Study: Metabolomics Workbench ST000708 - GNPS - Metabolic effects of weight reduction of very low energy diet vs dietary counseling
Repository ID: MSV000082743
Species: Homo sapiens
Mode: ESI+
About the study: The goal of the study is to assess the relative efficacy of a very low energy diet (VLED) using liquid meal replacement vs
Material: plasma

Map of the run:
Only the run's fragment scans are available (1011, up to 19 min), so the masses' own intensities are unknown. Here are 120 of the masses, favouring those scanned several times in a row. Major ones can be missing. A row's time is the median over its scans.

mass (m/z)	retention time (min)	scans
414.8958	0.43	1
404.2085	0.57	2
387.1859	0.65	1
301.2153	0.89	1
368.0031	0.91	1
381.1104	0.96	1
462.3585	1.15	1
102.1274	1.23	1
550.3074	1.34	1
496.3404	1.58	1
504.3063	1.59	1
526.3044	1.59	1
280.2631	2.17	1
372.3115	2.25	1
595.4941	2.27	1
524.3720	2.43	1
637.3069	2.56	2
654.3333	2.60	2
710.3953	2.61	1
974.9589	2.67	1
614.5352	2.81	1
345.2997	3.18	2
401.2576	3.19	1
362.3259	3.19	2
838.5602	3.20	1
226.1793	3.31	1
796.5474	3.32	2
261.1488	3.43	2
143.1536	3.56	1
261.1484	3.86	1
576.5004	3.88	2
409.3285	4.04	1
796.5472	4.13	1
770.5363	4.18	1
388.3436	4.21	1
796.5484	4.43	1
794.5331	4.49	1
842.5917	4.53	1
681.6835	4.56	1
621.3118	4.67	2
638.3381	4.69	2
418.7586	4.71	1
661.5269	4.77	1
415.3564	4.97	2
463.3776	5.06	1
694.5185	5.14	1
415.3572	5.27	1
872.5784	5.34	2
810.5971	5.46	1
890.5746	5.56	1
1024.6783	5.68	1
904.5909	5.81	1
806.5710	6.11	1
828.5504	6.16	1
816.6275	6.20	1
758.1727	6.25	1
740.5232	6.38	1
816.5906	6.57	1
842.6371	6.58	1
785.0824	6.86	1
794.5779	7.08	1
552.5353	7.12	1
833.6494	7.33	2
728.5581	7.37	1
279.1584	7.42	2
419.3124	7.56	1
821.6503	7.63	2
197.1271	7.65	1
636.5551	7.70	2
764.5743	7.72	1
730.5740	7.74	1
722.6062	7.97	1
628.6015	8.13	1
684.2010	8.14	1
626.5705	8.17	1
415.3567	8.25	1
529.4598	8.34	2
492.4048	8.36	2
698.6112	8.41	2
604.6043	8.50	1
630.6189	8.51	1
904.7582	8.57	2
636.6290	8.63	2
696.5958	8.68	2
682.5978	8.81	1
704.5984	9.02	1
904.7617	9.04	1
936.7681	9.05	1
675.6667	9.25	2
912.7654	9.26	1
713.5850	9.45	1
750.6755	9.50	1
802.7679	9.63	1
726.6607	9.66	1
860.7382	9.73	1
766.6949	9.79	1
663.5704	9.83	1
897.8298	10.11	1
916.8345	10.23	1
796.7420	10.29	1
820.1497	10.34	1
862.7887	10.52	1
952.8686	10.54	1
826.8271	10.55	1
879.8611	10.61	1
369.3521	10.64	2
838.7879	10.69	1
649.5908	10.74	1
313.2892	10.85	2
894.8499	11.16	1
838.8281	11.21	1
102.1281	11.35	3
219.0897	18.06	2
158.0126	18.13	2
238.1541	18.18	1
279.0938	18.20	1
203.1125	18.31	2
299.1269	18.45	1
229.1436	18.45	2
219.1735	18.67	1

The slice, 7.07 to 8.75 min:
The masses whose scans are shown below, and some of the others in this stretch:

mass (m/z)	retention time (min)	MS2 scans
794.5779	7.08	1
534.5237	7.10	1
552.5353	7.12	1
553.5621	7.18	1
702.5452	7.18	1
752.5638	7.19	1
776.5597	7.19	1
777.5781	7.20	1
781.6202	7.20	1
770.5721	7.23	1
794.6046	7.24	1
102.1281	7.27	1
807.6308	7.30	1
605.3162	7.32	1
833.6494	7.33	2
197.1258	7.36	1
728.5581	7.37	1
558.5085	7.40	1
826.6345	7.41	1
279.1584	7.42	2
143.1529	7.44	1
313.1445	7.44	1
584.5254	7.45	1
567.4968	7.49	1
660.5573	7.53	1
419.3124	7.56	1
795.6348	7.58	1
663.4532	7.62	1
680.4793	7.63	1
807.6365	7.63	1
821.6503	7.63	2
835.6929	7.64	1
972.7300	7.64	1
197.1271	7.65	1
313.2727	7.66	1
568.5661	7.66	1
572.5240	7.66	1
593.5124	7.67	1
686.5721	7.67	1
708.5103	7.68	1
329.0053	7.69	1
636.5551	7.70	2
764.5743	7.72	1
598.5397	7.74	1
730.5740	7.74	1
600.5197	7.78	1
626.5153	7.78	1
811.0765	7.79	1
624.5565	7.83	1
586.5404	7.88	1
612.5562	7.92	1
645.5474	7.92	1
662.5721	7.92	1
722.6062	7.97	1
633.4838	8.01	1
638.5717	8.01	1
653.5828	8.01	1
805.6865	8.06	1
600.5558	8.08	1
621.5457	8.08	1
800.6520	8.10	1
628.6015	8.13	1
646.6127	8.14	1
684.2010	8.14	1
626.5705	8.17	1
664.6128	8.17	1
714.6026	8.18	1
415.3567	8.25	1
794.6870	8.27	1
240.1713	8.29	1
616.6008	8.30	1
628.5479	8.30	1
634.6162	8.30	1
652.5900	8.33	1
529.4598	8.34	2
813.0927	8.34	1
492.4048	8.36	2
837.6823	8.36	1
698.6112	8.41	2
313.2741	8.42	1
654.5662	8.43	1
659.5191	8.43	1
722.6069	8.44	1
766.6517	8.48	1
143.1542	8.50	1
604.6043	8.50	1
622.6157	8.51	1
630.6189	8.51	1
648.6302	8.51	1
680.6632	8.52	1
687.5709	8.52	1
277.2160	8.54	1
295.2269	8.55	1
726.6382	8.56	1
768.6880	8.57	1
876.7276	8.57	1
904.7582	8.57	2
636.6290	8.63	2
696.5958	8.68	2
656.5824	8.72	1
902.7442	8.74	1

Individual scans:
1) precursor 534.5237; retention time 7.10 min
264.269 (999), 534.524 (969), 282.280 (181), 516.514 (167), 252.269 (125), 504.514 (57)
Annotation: Ion formula C35H68NO2+; adduct and structure open. (p = 1.00). Class: Sphingolipids.
Peaks:
  m/z 534.524 C35H68NO2+ (precursor)
  m/z 516.514 C35H66NO+ (loss of H2O)
  m/z 504.514 C34H66NO+ (loss of CH2O)
  m/z 282.280 C18H36NO+
  m/z 264.269 C18H34N+
  m/z 252.269 C17H34N+

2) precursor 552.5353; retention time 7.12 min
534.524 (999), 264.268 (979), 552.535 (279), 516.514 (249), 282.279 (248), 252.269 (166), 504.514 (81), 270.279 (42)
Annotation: [M+H]+ of Cer 18:1;O2/17:0, C35H69NO3 (rule-based lipid annotation). Double-bond positions are not determined.
Peaks:
  m/z 552.535 C35H70NO3+ (precursor)
  m/z 534.524 C35H68NO2+ (loss of H2O)
  m/z 516.514 C35H66NO+ (loss of 2 H2O)
  m/z 504.514 C34H66NO+ (loss of CH4O2)
  m/z 282.279 C18H36NO+
  m/z 270.279 C17H36NO+
  m/z 264.268 C18H34N+
  m/z 252.269 C17H34N+

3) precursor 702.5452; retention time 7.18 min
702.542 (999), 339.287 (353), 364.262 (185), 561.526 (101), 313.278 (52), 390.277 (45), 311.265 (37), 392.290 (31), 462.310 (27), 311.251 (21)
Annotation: Likely formula C39H76NO7P ([M+H]+, ion C39H77NO7P+). (p = 0.98). Class: Glycerophospholipids.
Peaks:
  m/z 702.542 C39H77NO7P+ (precursor)
  m/z 561.526 C37H69O3+
  m/z 392.290 C20H43NO4P+
  m/z 390.277 C20H41NO4P+
  m/z 339.287 C21H39O3+

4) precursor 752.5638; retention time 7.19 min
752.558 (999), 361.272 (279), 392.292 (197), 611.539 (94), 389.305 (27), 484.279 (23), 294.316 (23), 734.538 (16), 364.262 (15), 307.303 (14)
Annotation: [M+H]+ of PE O-38:5, C43H78NO7P. (p = 0.99).
Peaks:
  m/z 752.558 C43H79NO7P+ (precursor)
  m/z 611.539 C41H71O3+
  m/z 484.279 C25H43NO6P+
  m/z 389.305 C25H41O3+
  m/z 361.272 C23H37O3+
  m/z 294.316 C20H40N+

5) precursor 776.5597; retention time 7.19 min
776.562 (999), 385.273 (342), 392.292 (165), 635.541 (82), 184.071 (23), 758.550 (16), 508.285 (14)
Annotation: Ion formula C45H79NO7P+; adduct and structure open. (p = 1.00).
Peaks:
  m/z 776.562 C45H79NO7P+ (precursor)
  m/z 758.550 C45H77NO6P+ (loss of H2O)
  m/z 635.541 C43H71O3+
  m/z 508.285 C27H43NO6P+

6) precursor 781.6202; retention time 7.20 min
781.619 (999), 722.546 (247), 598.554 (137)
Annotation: Likely formula C43H87N2O6P ([M+Na]+, ion C43H87N2NaO6P+). (p = 0.90). Class: Sphingolipids.
Peaks:
  m/z 781.619 C43H87N2NaO6P+ (precursor)
  m/z 722.546 C40H78NNaO6P+ (loss of C3H9N)

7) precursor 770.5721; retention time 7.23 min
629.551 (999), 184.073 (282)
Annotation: Ion formula C43H81NO8P+; adduct and structure open. (p = 1.00). Class: Glycerophospholipids.
Peaks:
  m/z 629.551 C41H73O4+
  m/z 184.073 C5H15NO4P+

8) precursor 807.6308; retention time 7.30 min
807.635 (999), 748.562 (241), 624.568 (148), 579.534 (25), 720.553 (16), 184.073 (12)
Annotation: [M+Na]+ of SM 40:2;O2, C45H89N2O6P. (p = 0.99).
Peaks:
  m/z 807.635 C45H89N2NaO6P+ (precursor)
  m/z 748.562 C42H80NNaO6P+ (loss of C3H9N)

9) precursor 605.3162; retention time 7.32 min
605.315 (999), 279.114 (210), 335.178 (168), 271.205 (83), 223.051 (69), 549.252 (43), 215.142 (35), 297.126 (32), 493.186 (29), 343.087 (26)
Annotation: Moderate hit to Bis (2,4-di-tert-butylphenyl) pentaerythritol diphosphite, C12(COP(Oc3ccc(C(C)(C)C)cc3C(C)(C)C)OC1)COP(Oc1ccc(C(C)(C)C)cc1C(C)(C)C)OC2; C33H50O6P2 as [M+H]+. The formula is firmer than the structure.
Peaks:
  m/z 605.315 C33H51O6P2+ (precursor)
  m/z 335.178 C19H28O3P+
  m/z 271.205 C19H27O+
  m/z 223.051 C11H12O3P+
  m/z 215.142 C15H19O+

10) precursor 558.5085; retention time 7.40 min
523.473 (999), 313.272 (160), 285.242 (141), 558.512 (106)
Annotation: Tentative composition C33H68NO5+.
Peaks:
  m/z 558.512 C33H68NO5+ (precursor)
  m/z 523.473 C33H63O4+ (loss of H2O + NH3)
  m/z 313.272 C19H37O3+
  m/z 285.242 C17H33O3+

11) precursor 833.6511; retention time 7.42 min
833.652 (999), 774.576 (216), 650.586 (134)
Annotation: [M+Na]+ of SM 42:3;O2, C47H91N2O6P. (p = 1.00).
Peaks:
  m/z 833.652 C47H91N2NaO6P+ (precursor)
  m/z 774.576 C44H82NNaO6P+ (loss of C3H9N)

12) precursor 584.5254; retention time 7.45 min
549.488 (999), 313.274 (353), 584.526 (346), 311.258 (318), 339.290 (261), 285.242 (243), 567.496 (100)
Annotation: Fragments are those of a diacylglycerol. Mass fits DG 32:1, C35H66O5, as [M+NH4]+.
Peaks:
  m/z 584.526 C35H70NO5+ (precursor)
  m/z 567.496 C35H67O5+ (loss of NH3)
  m/z 549.488 C35H65O4+ (loss of H2O + NH3)
  m/z 339.290 C21H39O3+
  m/z 313.274 C19H37O3+
  m/z 311.258 C19H35O3+
  m/z 285.242 C17H33O3+

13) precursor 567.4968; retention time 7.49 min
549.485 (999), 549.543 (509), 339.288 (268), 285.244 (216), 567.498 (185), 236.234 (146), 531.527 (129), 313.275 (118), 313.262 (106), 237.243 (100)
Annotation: Comes out with scan 12, and the two masses fit one molecule, C35H66O5, as [M+NH4]+ there and [M+H]+ here. The ion is then C35H67O5+.
Peaks:
  m/z 567.498 C35H67O5+ (precursor)
  m/z 549.485 C35H65O4+ (loss of H2O)
  m/z 339.288 C21H39O3+
  m/z 313.275 C19H37O3+
  m/z 285.244 C17H33O3+

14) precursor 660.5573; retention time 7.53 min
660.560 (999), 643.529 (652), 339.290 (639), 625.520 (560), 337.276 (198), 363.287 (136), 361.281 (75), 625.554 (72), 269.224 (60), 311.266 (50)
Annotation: Ion formula C41H74NO5+; adduct and structure open. (p = 1.00). Class: Glycerolipids.
Peaks:
  m/z 660.560 C41H74NO5+ (precursor)
  m/z 643.529 C41H71O5+ (loss of NH3)
  m/z 625.520 C41H69O4+ (loss of H2O + NH3)
  m/z 363.287 C23H39O3+
  m/z 339.290 C21H39O3+
  m/z 269.224 C20H29+

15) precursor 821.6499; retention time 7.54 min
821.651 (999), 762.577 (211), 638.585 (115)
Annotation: Likely formula C46H91N2O6P ([M+Na]+, ion C46H91N2NaO6P+). (p = 0.98). Class: Sphingolipids.
Peaks:
  m/z 821.651 C46H91N2NaO6P+ (precursor)
  m/z 762.577 C43H82NNaO6P+ (loss of C3H9N)

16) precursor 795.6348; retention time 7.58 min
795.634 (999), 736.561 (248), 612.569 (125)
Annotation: Likely formula C44H89N2O6P ([M+Na]+, ion C44H89N2NaO6P+). (p = 0.95).
Peaks:
  m/z 795.634 C44H89N2NaO6P+ (precursor)
  m/z 736.561 C41H80NNaO6P+ (loss of C3H9N)

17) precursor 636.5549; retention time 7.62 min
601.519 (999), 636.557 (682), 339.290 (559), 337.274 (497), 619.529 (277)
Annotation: Fragments are those of a diacylglycerol. Mass fits DG 18:1_18:2, C39H70O5, as [M+NH4]+.
Peaks:
  m/z 636.557 C39H74NO5+ (precursor)
  m/z 619.529 C39H71O5+ (loss of NH3)
  m/z 601.519 C39H69O4+ (loss of H2O + NH3)
  m/z 339.290 C21H39O3+
  m/z 337.274 C21H37O3+

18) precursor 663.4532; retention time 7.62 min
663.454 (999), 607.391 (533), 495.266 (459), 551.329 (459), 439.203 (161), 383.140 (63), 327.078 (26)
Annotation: Tris(2,4-di-tert-butylphenyl)phosphate, C42H63O4P, [M+H]+, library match (level 2). SMILES CC(C)(C)c1ccc(OP(=O)(Oc2ccc(C(C)(C)C)cc2C(C)(C)C)Oc2ccc(C(C)(C)C)cc2C(C)(C)C)c(C(C)(C)C)c1.
Peaks:
  m/z 663.454 C42H64O4P+ (precursor)
  m/z 607.391 C38H56O4P+ (loss of C4H8)
  m/z 551.329 C34H48O4P+
  m/z 495.266 C30H40O4P+
  m/z 439.203 C26H32O4P+
  m/z 383.140 C22H24O4P+

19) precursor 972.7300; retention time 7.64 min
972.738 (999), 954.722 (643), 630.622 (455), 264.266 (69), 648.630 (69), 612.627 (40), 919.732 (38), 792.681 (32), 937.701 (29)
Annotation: C54H101NO13, [M+H]+: Hex2Cer 18:1;O2/24:1 or an isomer (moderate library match). Belongs to dihexosylceramide.
Peaks:
  m/z 972.738 C54H102NO13+ (precursor)
  m/z 954.722 C54H100NO12+ (loss of H2O)
  m/z 648.630 C42H82NO3+
  m/z 264.266 C18H34N+

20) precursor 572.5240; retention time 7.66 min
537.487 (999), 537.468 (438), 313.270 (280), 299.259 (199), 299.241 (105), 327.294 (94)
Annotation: The fragments point to diacylglycerol: DG 15:0_16:0, C34H66O5, [M+NH4]+. Branching and the place of the chain on the backbone are not determined.
Peaks:
  m/z 537.487 C34H65O4+ (loss of H2O + NH3)

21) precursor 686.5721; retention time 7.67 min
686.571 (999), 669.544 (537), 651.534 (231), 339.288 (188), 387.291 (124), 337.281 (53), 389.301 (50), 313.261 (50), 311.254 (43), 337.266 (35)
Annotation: Fragments are those of a diacylglycerol. Mass fits DG 18:1_22:5, C43H72O5, as [M+NH4]+. Chain lengths come from the fragments; sn-positions and double-bond positions are open.
Peaks:
  m/z 686.571 C43H76NO5+ (precursor)
  m/z 669.544 C43H73O5+ (loss of NH3)
  m/z 651.534 C43H71O4+ (loss of H2O + NH3)
  m/z 389.301 C25H41O3+
  m/z 387.291 C25H39O3+
  m/z 339.288 C21H39O3+

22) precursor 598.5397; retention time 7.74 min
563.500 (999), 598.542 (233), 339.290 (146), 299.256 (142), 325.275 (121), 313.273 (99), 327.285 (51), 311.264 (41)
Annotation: Likely formula C36H68O5 ([M+NH4]+, ion C36H72NO5+). (p = 0.99). Class: Glycerolipids.
Peaks:
  m/z 598.542 C36H72NO5+ (precursor)
  m/z 563.500 C36H67O4+ (loss of H2O + NH3)
  m/z 339.290 C21H39O3+
  m/z 325.275 C20H37O3+
  m/z 313.273 C19H37O3+
  m/z 299.256 C18H35O3+

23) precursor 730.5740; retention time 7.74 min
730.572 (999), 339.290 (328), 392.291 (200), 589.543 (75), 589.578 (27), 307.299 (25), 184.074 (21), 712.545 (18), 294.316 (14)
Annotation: Ion formula C41H81NO7P+; adduct and structure open. (p = 1.00).
Peaks:
  m/z 730.572 C41H81NO7P+ (precursor)
  m/z 339.290 C21H39O3+
  m/z 307.299 C21H39O+
  m/z 294.316 C20H40N+

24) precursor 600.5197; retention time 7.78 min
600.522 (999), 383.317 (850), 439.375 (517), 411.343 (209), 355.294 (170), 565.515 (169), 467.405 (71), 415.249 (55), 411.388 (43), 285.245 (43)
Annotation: Lipid: TG 32:0 (C35H66O6, [M+NH4]+).
Peaks:
  m/z 600.522 C35H70NO6+ (precursor)
  m/z 467.405 C29H55O4+
  m/z 439.375 C27H51O4+
  m/z 411.343 C25H47O4+
  m/z 383.317 C23H43O4+

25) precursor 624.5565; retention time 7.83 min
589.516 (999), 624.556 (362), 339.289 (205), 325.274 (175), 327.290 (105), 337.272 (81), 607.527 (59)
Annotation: [M+NH4]+ of DG 35:2, C38H70O5 (rule-based lipid annotation). Only the total of carbons and double bonds is known.
Peaks:
  m/z 624.556 C38H74NO5+ (precursor)
  m/z 607.527 C38H71O5+ (loss of NH3)
  m/z 589.516 C38H69O4+ (loss of H2O + NH3)
  m/z 339.289 C21H39O3+
  m/z 337.272 C21H37O3+
  m/z 327.290 C20H39O3+
  m/z 325.274 C20H37O3+

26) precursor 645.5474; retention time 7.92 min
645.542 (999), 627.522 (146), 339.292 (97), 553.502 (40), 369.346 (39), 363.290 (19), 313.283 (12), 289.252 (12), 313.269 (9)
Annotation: Ion formula C41H73O5+; adduct and structure open.

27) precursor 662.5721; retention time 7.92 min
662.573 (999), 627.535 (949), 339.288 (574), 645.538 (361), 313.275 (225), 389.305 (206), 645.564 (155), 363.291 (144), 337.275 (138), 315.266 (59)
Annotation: DG 38:4, C41H72O5, [M+NH4]+; diacylglycerol by its class-specific fragments.
Peaks:
  m/z 662.573 C41H76NO5+ (precursor)
  m/z 627.535 C41H71O4+ (loss of H2O + NH3)
  m/z 389.305 C25H41O3+
  m/z 339.288 C21H39O3+
  m/z 315.266 C22H35O+
  m/z 313.275 C19H37O3+

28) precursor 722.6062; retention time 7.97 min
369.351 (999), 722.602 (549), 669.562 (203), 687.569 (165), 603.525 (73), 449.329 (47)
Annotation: Probably CE 20:4;O2, C47H76O4, as [M+NH4]+. (p = 0.90).
Peaks:
  m/z 722.602 C47H80NO4+ (precursor)
  m/z 687.569 C47H75O3+ (loss of H2O + NH3)
  m/z 669.562 C47H73O2+ (loss of 2 H2O + NH3)
  m/z 369.351 C27H45+

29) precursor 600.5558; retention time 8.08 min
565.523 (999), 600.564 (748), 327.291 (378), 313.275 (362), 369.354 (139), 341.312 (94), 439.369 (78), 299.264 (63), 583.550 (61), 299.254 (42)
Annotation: The ion is best explained as C36H74NO5+.
Peaks:
  m/z 565.523 C36H69O4+ (loss of H2O + NH3)
  m/z 313.275 C19H37O3+

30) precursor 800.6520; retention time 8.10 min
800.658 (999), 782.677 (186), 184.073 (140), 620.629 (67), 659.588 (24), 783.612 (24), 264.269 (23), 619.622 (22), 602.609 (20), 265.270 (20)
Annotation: Level 3: PC O-38:2 | C46H90NO7P | [M+H]+.
Peaks:
  m/z 800.658 C46H91NO7P+ (precursor)
  m/z 264.269 C18H34N+
  m/z 184.073 C5H15NO4P+

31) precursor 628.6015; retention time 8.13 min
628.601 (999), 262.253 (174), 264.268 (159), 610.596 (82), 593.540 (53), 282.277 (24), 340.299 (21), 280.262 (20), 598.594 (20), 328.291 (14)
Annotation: Ion formula C42H78NO2+; adduct and structure open. (p = 0.99).
Peaks:
  m/z 610.596 C42H76NO+ (loss of H2O)
  m/z 598.594 C41H76NO+ (loss of CH2O)
  m/z 340.299 C24H38N+
  m/z 282.277 C18H36NO+
  m/z 280.262 C18H34NO+
  m/z 264.268 C18H34N+
  m/z 262.253 C18H32N+

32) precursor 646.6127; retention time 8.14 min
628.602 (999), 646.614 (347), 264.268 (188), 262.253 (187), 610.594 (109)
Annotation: Ion formula C42H80NO3+; adduct and structure open. (p = 0.99). Class: Sphingolipids.
Peaks:
  m/z 646.614 C42H80NO3+ (precursor)
  m/z 628.602 C42H78NO2+ (loss of H2O)
  m/z 610.594 C42H76NO+ (loss of 2 H2O)
  m/z 264.268 C18H34N+
  m/z 262.253 C18H32N+

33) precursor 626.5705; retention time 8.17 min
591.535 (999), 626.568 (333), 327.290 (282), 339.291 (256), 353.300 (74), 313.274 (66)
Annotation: Ion formula C38H76NO5+; adduct and structure open. (p = 1.00). Class: Glycerolipids.
Peaks:
  m/z 626.568 C38H76NO5+ (precursor)
  m/z 591.535 C38H71O4+ (loss of H2O + NH3)
  m/z 327.290 C20H39O3+
  m/z 313.274 C19H37O3+

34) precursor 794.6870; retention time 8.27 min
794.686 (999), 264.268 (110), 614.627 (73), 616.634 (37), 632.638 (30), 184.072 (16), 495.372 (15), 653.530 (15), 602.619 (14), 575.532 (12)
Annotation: Likely formula C48H93NO8 ([M+H-H2O]+, ion C48H92NO7+). (p = 0.96).
Peaks:
  m/z 794.686 C48H92NO7+ (precursor)
  m/z 653.530 C39H73O7+
  m/z 632.638 C42H82NO2+
  m/z 616.634 C42H82NO+
  m/z 614.627 C42H80NO+
  m/z 602.619 C41H80NO+
  m/z 264.268 C18H34N+

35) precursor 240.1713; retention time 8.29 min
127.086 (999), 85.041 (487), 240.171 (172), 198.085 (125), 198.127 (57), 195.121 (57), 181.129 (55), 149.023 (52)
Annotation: Tentative composition C12H22N3O2+. (p = 0.62).
Peaks:
  m/z 240.171 C12H22N3O2+ (precursor)
  m/z 127.086 C6H11N2O+

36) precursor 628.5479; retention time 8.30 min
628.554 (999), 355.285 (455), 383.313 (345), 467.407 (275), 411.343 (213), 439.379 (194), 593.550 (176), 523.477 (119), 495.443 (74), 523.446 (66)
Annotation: Ion formula C37H74NO6+; adduct and structure open. (p = 1.00). Class: Glycerolipids.
Peaks:
  m/z 628.554 C37H74NO6+ (precursor)
  m/z 467.407 C29H55O4+
  m/z 439.379 C27H51O4+
  m/z 411.343 C25H47O4+
  m/z 383.313 C23H43O4+
  m/z 355.285 C21H39O4+

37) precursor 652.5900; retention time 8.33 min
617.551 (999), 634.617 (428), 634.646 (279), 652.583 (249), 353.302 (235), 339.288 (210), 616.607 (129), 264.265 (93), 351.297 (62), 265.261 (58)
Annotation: Lipid: DG 18:1_19:1 (C40H74O5, [M+NH4]+). Chain lengths come from the fragments; sn-positions and double-bond positions are open.
Peaks:
  m/z 652.583 C40H78NO5+ (precursor)
  m/z 617.551 C40H73O4+ (loss of H2O + NH3)
  m/z 353.302 C22H41O3+
  m/z 339.288 C21H39O3+

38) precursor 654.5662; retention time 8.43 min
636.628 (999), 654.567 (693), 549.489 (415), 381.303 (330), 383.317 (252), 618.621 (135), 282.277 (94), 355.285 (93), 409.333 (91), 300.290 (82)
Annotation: [M+NH4]+ of TG 36:1, C39H72O6 (rule-based lipid annotation).
Peaks:
  m/z 654.567 C39H76NO6+ (precursor)
  m/z 549.489 C35H65O4+
  m/z 409.333 C25H45O4+
  m/z 383.317 C23H43O4+
  m/z 355.285 C21H39O4+
  m/z 300.290 C18H38NO2+
  m/z 282.277 C18H36NO+

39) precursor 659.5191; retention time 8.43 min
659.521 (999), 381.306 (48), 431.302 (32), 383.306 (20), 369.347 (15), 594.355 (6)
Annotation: Elutes with scan 38, and the two masses fit one molecule, C39H72O6, as [M+NH4]+ there and [M+Na]+ here. That would make the ion C39H72NaO6+.

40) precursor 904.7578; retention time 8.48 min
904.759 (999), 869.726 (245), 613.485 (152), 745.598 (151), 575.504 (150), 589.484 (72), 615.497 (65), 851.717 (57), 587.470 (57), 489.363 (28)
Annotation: Ion formula C55H102NO8+; adduct and structure open. (p = 0.98). Class: Glycerolipids.
Peaks:
  m/z 904.759 C55H102NO8+ (precursor)
  m/z 869.726 C55H97O7+ (loss of H2O + NH3)
  m/z 745.598 C46H81O7+
  m/z 615.497 C39H67O5+
  m/z 589.484 C37H65O5+
  m/z 587.470 C37H63O5+
  m/z 575.504 C37H67O4+

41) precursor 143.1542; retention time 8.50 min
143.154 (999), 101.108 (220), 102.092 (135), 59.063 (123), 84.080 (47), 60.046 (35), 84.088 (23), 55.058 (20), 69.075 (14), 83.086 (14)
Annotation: Likely formula C8H18N2 ([M+H]+, ion C8H19N2+).

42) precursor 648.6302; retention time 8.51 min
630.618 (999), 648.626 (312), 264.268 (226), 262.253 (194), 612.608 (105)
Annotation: Ion formula C42H82NO3+; adduct and structure open. (p = 1.00). Class: Sphingolipids.
Peaks:
  m/z 648.626 C42H82NO3+ (precursor)
  m/z 630.618 C42H80NO2+ (loss of H2O)
  m/z 612.608 C42H78NO+ (loss of 2 H2O)
  m/z 264.268 C18H34N+
  m/z 262.253 C18H32N+

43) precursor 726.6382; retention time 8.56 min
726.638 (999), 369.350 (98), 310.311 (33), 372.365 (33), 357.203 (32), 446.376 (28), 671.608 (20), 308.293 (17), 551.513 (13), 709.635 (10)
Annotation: Tentative composition C47H84NO4+. This scan alone may not settle the call. (p = 0.75).
Peaks:
  m/z 726.638 C47H84NO4+ (precursor)
  m/z 551.513 C39H67O+
  m/z 369.350 C27H45+
  m/z 357.203 C22H29O4+
  m/z 310.311 C20H40NO+
  m/z 308.293 C20H38NO+

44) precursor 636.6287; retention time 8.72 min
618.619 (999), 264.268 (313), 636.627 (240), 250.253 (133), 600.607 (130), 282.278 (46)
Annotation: Level 3: Cer 41:1;O2 | C41H81NO3 | [M+H]+.
Peaks:
  m/z 636.627 C41H82NO3+ (precursor)
  m/z 618.619 C41H80NO2+ (loss of H2O)
  m/z 600.607 C41H78NO+ (loss of 2 H2O)
  m/z 282.278 C18H36NO+
  m/z 264.268 C18H34N+
  m/z 250.253 C17H32N+

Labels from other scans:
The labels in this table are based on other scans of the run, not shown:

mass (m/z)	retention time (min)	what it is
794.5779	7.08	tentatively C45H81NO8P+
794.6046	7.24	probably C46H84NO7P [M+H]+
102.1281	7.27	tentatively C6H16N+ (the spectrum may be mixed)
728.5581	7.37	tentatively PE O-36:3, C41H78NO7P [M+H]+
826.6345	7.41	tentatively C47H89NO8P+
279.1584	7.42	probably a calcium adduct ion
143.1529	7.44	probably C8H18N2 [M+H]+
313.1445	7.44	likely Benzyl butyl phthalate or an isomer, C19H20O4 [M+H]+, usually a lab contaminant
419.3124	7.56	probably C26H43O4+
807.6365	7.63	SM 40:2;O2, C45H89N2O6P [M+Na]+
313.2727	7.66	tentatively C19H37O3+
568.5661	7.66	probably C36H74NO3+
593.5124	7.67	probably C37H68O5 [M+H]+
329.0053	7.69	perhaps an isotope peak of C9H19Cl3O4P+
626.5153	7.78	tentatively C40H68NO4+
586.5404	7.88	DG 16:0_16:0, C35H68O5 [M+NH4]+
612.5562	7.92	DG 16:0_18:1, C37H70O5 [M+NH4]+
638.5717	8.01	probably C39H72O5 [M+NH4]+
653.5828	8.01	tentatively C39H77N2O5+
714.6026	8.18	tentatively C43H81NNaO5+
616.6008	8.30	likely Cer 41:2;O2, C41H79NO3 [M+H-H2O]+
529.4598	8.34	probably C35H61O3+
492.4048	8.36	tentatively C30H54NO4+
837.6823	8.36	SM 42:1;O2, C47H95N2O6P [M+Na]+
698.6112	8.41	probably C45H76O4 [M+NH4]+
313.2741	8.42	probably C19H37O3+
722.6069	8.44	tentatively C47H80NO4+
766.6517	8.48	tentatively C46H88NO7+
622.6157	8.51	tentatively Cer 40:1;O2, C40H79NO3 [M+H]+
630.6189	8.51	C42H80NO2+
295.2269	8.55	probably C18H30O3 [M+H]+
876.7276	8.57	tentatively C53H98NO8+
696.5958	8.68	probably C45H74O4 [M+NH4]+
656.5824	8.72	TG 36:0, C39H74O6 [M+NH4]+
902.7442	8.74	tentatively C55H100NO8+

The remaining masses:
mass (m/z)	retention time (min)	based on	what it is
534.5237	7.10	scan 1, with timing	probably [M+H-H2O]+ of the molecule that gives 552.5353 (Cer 18:1;O2/17:0)
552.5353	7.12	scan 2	Cer 18:1;O2/17:0, C35H69NO3 [M+H]+
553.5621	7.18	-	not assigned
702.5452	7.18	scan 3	probably C39H76NO7P [M+H]+
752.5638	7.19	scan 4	PE O-38:5, C43H78NO7P [M+H]+
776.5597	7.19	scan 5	C45H79NO7P+
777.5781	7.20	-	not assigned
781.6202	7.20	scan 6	probably C43H87N2O6P [M+Na]+
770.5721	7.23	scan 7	C43H81NO8P+
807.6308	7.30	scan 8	SM 40:2;O2, C45H89N2O6P [M+Na]+
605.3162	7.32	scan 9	tentatively Bis (2,4-di-tert-butylphenyl) pentaerythritol diphosphite or an isomer, C33H50O6P2 [M+H]+, usually a lab contaminant
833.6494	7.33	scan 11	SM 42:3;O2, C47H91N2O6P [M+Na]+
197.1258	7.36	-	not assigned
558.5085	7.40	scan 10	tentatively C33H68NO5+
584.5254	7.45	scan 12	DG 32:1, C35H66O5 [M+NH4]+
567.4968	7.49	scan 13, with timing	probably [M+H]+ of the molecule that gives 584.5254 (DG 32:1)
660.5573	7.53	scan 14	C41H74NO5+
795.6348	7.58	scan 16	probably C44H89N2O6P [M+Na]+
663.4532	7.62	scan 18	putatively Tris(2,4-di-tert-butylphenyl)phosphate, C42H63O4P [M+H]+, usually a lab contaminant
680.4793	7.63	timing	probably [M+NH4]+ of the molecule that gives 663.4532 (putatively Tris(2,4-di-tert-butylphenyl)phosphate), usually a lab contaminant
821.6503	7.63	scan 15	probably C46H91N2O6P [M+Na]+
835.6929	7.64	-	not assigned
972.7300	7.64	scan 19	tentatively Hex2Cer 18:1;O2/24:1 or an isomer, C54H101NO13 [M+H]+
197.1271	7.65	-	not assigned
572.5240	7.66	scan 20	DG 15:0_16:0, C34H66O5 [M+NH4]+
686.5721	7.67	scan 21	DG 18:1_22:5, C43H72O5 [M+NH4]+
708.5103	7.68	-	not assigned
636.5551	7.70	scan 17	DG 18:1_18:2, C39H70O5 [M+NH4]+
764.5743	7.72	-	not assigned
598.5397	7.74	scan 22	probably C36H68O5 [M+NH4]+
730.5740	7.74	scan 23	C41H81NO7P+
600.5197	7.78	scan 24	TG 32:0, C35H66O6 [M+NH4]+
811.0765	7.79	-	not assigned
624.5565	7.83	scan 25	DG 35:2, C38H70O5 [M+NH4]+
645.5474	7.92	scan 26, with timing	probably [M+H]+ of the molecule that gives 662.5721 (DG 38:4)
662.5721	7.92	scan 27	DG 38:4, C41H72O5 [M+NH4]+
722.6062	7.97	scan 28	likely CE 20:4;O2, C47H76O4 [M+NH4]+
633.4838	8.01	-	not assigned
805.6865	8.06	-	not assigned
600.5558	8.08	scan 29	C36H74NO5+
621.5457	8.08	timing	probably [M+H]+ of the molecule that gives 638.5717 (C39H72O5)
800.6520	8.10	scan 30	PC O-38:2, C46H90NO7P [M+H]+
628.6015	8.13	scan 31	C42H78NO2+
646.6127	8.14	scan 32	C42H80NO3+
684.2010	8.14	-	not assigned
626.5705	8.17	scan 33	C38H76NO5+
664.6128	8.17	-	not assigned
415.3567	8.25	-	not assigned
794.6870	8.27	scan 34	probably C48H93NO8 [M+H-H2O]+
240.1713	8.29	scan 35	tentatively C12H22N3O2+
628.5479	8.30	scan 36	C37H74NO6+
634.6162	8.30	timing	probably [M+H]+ of the molecule that gives 616.6008 (likely Cer 41:2;O2)
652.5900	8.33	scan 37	DG 18:1_19:1, C40H74O5 [M+NH4]+
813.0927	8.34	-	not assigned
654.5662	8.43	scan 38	TG 36:1, C39H72O6 [M+NH4]+
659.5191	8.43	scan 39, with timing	probably [M+Na]+ of the molecule that gives 654.5662 (TG 36:1)
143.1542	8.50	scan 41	probably C8H18N2 [M+H]+
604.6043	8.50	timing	probably [M+H-H2O]+ of the molecule that gives 622.6157 (tentatively Cer 40:1;O2)
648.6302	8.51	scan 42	C42H82NO3+
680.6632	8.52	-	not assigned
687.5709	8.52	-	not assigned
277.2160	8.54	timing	probably [M+H-H2O]+ of the molecule that gives 295.2269 (C18H30O3)
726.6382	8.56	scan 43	tentatively C47H84NO4+
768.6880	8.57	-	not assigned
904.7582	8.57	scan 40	C55H102NO8+
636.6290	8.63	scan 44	Cer 41:1;O2, C41H81NO3 [M+H]+

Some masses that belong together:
- At 7.12 min, 2 masses probably come from one molecule, Cer 18:1;O2/17:0 (C35H69NO3): 552.5353 [M+H]+ and 534.5237 [M+H-H2O]+.
- At 7.45 min, 2 masses probably come from one molecule, DG 32:1 (C35H66O5): 584.5254 [M+NH4]+ and 567.4968 [M+H]+.
- At 7.62 min, 2 masses probably come from one molecule, putatively Tris(2,4-di-tert-butylphenyl)phosphate (C42H63O4P), usually a lab contaminant: 663.4532 [M+H]+ and 680.4793 [M+NH4]+.
- At 7.92 min, 2 masses probably come from one molecule, DG 38:4 (C41H72O5): 662.5721 [M+NH4]+ and 645.5474 [M+H]+.
- At 8.01 min, 2 masses probably come from one molecule, C39H72O5: 638.5717 [M+NH4]+ and 621.5457 [M+H]+.
- At 8.30 min, 2 masses probably come from one molecule, likely Cer 41:2;O2 (C41H79NO3): 616.6008 [M+H-H2O]+ and 634.6162 [M+H]+.
- At 8.43 min, 2 masses probably come from one molecule, TG 36:1 (C39H72O6): 654.5662 [M+NH4]+ and 659.5191 [M+Na]+.
- At 8.51 min, 2 masses probably come from one molecule, tentatively Cer 40:1;O2 (C40H79NO3): 622.6157 [M+H]+ and 604.6043 [M+H-H2O]+.
- At 8.55 min, 2 masses probably come from one molecule, C18H30O3: 295.2269 [M+H]+ and 277.2160 [M+H-H2O]+.